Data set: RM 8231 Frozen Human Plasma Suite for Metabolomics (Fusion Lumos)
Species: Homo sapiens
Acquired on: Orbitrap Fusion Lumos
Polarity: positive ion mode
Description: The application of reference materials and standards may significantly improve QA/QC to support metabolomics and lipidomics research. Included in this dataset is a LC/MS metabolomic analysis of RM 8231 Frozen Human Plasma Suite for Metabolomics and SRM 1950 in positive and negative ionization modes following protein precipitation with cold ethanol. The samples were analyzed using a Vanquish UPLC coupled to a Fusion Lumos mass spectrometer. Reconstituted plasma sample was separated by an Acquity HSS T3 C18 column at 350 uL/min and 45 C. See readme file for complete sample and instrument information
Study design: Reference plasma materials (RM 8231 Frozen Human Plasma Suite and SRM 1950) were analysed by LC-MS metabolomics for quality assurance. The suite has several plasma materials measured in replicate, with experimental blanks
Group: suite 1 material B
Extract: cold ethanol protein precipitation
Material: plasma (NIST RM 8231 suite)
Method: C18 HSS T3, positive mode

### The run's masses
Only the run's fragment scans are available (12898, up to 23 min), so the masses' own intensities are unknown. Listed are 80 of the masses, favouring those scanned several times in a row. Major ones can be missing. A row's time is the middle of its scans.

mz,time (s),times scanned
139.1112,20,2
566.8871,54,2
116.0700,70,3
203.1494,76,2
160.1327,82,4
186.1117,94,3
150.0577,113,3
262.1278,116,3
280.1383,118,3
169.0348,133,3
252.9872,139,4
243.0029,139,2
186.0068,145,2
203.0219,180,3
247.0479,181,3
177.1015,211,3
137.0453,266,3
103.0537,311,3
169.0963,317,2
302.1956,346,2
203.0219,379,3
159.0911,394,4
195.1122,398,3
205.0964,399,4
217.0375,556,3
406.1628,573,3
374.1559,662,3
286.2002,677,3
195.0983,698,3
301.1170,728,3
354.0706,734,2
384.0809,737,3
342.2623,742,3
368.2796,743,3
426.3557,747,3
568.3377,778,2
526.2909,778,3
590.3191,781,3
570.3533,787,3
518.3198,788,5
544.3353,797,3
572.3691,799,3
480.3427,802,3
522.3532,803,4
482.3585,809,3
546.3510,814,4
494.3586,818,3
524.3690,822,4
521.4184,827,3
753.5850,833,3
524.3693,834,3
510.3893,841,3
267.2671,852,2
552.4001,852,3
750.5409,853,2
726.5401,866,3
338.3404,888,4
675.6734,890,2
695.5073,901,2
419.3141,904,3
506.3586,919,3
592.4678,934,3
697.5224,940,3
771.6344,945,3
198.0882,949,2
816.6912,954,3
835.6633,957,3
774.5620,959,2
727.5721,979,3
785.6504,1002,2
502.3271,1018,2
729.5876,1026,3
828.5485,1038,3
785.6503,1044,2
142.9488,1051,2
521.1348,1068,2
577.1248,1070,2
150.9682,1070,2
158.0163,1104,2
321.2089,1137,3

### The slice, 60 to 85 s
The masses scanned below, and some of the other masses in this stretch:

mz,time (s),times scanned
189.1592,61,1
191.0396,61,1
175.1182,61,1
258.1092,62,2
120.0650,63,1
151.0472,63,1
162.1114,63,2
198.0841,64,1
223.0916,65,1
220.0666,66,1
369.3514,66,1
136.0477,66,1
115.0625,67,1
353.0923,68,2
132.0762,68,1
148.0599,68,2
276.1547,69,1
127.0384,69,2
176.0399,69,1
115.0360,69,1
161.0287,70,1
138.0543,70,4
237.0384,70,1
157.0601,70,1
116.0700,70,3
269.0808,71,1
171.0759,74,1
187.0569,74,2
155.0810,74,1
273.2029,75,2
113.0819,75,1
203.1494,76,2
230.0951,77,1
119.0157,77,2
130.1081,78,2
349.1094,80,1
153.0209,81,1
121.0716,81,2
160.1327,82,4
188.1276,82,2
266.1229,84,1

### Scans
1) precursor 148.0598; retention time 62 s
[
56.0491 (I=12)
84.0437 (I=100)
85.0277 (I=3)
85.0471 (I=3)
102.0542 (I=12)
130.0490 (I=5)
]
Losses: H2O (water) to 130.0490, CH2O2 (formic acid (or H2O + CO)) to 102.0542. glutamic acid, C5H9NO4, [M+H]+, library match (level 2). SMILES NC(CCC(=O)O)C(=O)O

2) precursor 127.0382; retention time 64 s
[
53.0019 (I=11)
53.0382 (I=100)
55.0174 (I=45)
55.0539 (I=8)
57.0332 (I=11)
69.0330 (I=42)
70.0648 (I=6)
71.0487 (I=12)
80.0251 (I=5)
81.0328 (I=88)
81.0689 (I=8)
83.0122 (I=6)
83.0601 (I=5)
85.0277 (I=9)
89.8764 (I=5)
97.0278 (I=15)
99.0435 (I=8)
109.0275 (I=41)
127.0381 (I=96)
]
Fragments: 81.0328 C5H5O+, 55.0174 C3H3O+, 53.0382 C4H5+. Ion formula C6H7O3+; adduct and structure open.

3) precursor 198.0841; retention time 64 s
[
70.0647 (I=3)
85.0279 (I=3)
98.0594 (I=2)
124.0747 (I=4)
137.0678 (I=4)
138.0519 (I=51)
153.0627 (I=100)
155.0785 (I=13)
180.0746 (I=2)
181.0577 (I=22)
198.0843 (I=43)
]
Level 2: Citrulline | C6H13N3O3 | [M+Na]+ | O=C(O)C(N)CCCNC(N)=O

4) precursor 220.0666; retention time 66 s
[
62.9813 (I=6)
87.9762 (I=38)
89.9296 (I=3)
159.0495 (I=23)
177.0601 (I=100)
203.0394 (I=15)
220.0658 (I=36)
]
Elutes with scan 3, and together they fit one molecule, C6H13N3O3, as [M+Na]+ there and [M+2Na-H]+ here. From this scan alone: Losses from the precursor: NH3 to 203.0394, HNCO to 177.0601.

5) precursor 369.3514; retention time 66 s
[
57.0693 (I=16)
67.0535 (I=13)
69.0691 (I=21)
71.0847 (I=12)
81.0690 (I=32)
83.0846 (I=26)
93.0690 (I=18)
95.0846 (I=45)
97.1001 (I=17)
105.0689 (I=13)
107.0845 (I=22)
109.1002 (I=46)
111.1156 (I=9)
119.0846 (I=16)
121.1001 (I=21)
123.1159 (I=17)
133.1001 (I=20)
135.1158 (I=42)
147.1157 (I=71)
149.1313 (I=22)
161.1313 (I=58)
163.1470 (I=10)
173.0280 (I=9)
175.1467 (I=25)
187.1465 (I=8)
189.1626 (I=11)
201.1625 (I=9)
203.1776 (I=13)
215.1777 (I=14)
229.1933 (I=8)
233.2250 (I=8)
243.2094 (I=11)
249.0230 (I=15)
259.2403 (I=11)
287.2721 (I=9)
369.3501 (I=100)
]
Assigned product ions: 161.1313 C12H17+, 147.1157 C11H15+, 109.1002 C8H13+. Ion formula C27H45+; adduct and structure open.

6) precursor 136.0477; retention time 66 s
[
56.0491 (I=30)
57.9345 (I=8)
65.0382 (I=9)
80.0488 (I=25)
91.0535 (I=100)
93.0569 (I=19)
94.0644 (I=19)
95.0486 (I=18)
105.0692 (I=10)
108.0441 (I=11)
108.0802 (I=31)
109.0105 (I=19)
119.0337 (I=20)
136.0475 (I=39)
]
Ion formula probably C4H7N3NaO+. Another ion of the same compound would help confirm this.

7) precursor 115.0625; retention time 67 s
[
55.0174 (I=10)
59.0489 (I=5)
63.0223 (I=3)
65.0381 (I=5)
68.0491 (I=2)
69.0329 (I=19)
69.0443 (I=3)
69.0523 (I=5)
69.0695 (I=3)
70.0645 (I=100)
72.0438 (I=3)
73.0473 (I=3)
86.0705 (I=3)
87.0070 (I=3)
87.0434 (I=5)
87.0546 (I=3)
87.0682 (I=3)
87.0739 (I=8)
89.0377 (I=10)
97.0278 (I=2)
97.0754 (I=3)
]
Low-mass fragments fit 87.0434 C4H7O2+, 70.0645 C4H8N+, 69.0329 C4H5O+, 55.0174 C3H3O+.

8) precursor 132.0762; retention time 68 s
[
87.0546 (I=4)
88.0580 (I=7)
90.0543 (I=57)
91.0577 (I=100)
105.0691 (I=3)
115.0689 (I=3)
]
Ion formula C4H10N3O2+; adduct and structure open. Some main peaks are unassigned, so the spectrum may be mixed.

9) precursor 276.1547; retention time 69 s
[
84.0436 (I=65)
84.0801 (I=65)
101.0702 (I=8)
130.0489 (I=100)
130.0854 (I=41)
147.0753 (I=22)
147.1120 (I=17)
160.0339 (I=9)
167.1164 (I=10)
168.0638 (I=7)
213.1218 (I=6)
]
Losses from the precursor: C5H7NO3 to 147.1120. Assigned ions: 147.1120 C6H15N2O2+, 147.0753 C5H11N2O3+, 130.0854 C6H12NO2+, 130.0489 C5H8NO3+, 84.0801 C5H10N+, 84.0436 C4H6NO+. Ion formula probably C11H22N3O5+. Likely class: Carboxylic acids and derivatives.

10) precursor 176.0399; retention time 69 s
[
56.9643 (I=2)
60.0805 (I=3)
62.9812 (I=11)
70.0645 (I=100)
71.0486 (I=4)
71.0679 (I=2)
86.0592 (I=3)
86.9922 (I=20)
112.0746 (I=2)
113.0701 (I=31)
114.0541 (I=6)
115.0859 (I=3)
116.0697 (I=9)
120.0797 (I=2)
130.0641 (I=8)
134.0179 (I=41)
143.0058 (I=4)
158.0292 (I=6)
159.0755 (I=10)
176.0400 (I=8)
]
Low-mass fragments fit 130.0641 C9H8N+.

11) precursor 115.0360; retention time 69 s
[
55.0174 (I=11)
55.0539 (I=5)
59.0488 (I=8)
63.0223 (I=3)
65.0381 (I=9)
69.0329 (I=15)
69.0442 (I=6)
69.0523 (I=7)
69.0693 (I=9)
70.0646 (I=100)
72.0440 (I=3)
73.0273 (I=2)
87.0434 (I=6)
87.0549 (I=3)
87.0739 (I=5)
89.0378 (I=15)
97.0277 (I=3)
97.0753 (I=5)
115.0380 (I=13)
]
Low-mass fragments fit 69.0442 C3H5N2+, 59.0488 C3H7O+.

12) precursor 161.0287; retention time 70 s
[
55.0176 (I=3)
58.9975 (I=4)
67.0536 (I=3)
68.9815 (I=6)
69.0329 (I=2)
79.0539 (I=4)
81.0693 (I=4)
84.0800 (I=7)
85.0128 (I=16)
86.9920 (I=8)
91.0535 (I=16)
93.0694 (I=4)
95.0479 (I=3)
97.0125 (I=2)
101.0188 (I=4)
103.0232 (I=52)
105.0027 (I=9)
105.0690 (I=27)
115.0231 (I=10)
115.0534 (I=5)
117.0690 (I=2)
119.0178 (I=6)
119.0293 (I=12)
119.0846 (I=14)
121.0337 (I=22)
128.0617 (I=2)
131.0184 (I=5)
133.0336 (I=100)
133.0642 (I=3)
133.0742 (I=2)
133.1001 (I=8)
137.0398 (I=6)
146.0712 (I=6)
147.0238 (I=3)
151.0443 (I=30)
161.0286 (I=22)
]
Losses from the precursor: CO to 133.0336. Low-mass fragments fit 115.0534 C9H7+.

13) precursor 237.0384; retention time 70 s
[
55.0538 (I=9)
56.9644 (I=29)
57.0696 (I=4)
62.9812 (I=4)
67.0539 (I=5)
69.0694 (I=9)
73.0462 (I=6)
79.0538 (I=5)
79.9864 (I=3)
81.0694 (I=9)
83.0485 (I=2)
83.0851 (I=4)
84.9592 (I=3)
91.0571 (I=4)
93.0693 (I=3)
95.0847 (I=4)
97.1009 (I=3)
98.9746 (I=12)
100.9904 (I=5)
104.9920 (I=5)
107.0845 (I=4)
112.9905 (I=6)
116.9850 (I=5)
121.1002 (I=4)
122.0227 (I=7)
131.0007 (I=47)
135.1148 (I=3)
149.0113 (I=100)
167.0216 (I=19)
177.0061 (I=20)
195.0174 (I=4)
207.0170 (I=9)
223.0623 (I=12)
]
Low-mass fragments fit 81.0694 C6H9+, 79.0538 C6H7+, 69.0694 C5H9+, 67.0539 C5H7+, 55.0538 C4H7+.

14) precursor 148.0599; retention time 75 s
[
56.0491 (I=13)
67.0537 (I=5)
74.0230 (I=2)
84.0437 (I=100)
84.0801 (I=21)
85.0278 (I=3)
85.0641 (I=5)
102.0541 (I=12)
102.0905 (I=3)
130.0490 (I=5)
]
Neutral losses: H2O (water) to 130.0490, CH2O2 (formic acid (or H2O + CO)) to 102.0541. glutamic acid, C5H9NO4, [M+H]+, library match (level 2). SMILES NC(CCC(=O)O)C(=O)O

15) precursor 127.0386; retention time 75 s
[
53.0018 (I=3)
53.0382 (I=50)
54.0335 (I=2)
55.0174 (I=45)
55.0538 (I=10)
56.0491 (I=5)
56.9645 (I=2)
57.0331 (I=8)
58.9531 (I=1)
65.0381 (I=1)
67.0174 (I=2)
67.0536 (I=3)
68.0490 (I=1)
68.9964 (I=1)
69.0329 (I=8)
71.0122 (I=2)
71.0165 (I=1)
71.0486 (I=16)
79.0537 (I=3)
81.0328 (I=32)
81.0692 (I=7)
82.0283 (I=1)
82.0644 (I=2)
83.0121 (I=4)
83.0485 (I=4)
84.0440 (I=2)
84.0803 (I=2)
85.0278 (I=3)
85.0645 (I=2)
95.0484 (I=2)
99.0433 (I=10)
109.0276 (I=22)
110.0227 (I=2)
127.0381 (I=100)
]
Peaks explained: 109.0276 C6H5O2+, 99.0433 C5H7O2+, 81.0328 C5H5O+, 71.0486 C4H7O+, 55.0174 C3H3O+, 53.0382 C4H5+. Ion formula C6H7O3+; adduct and structure open.

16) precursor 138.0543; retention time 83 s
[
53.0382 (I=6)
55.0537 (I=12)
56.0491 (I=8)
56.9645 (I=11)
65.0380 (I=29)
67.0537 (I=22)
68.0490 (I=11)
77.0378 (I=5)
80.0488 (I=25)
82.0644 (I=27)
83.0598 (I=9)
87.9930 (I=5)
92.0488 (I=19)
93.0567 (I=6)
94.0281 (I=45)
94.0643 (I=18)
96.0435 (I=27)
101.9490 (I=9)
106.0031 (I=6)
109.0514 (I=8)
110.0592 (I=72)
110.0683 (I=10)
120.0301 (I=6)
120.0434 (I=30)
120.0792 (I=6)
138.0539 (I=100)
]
Assigned ions: 120.0434 C7H6NO+, 110.0592 C6H8NO+, 94.0281 C5H4NO+. Ion formula C7H8NO2+; adduct and structure open.

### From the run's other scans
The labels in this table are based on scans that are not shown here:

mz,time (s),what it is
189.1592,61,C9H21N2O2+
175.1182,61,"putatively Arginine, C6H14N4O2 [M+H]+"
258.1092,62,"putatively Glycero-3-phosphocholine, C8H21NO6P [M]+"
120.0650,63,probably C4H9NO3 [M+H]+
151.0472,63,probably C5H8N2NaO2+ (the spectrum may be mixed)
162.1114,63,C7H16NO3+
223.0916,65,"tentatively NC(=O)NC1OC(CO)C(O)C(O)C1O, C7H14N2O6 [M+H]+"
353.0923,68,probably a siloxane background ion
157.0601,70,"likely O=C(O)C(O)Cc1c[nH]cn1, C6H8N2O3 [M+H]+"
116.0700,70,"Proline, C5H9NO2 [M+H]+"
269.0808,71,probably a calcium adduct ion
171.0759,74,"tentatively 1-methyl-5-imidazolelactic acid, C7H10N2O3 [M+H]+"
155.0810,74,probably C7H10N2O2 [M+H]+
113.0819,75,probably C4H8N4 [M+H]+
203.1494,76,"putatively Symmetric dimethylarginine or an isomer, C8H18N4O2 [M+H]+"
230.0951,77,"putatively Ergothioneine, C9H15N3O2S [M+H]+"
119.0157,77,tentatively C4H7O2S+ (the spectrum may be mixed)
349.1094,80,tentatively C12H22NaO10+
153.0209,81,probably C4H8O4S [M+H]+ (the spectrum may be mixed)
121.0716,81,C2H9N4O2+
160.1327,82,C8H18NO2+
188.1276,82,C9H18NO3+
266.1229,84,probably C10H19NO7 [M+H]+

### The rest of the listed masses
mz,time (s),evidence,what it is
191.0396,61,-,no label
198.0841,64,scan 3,"putatively Citrulline, C6H13N3O3 [M+Na]+"
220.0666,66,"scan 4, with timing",probably [M+2Na-H]+ of the molecule that gives 198.0841 (putatively Citrulline)
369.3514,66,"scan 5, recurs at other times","C27H45+ (perhaps background, or a peak's tail)"
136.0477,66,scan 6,tentatively C4H7N3NaO+
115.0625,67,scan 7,no label
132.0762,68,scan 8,probably C4H10N3O2+ (the spectrum may be mixed)
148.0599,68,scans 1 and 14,"putatively glutamic acid, C5H9NO4 [M+H]+"
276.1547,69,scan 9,tentatively C11H22N3O5+
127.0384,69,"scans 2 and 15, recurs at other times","C6H7O3+ (perhaps background, or a peak's tail)"
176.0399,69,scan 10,no label
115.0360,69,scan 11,no label
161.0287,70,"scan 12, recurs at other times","no label (perhaps background, or a peak's tail)"
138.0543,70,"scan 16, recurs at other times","C7H8NO2+ (perhaps background, or a peak's tail)"
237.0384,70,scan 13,no label
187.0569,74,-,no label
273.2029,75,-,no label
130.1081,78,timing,probably [M+NH4]+ of the molecule that gives 113.0819 (C4H8N4)

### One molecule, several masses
- At 64 s, 2 masses probably come from one molecule, putatively Citrulline (C6H13N3O3): 198.0841 [M+Na]+ and 220.0666 [M+2Na-H]+.
- At 75 s, 2 masses probably come from one molecule, C4H8N4: 113.0819 [M+H]+ and 130.1081 [M+NH4]+.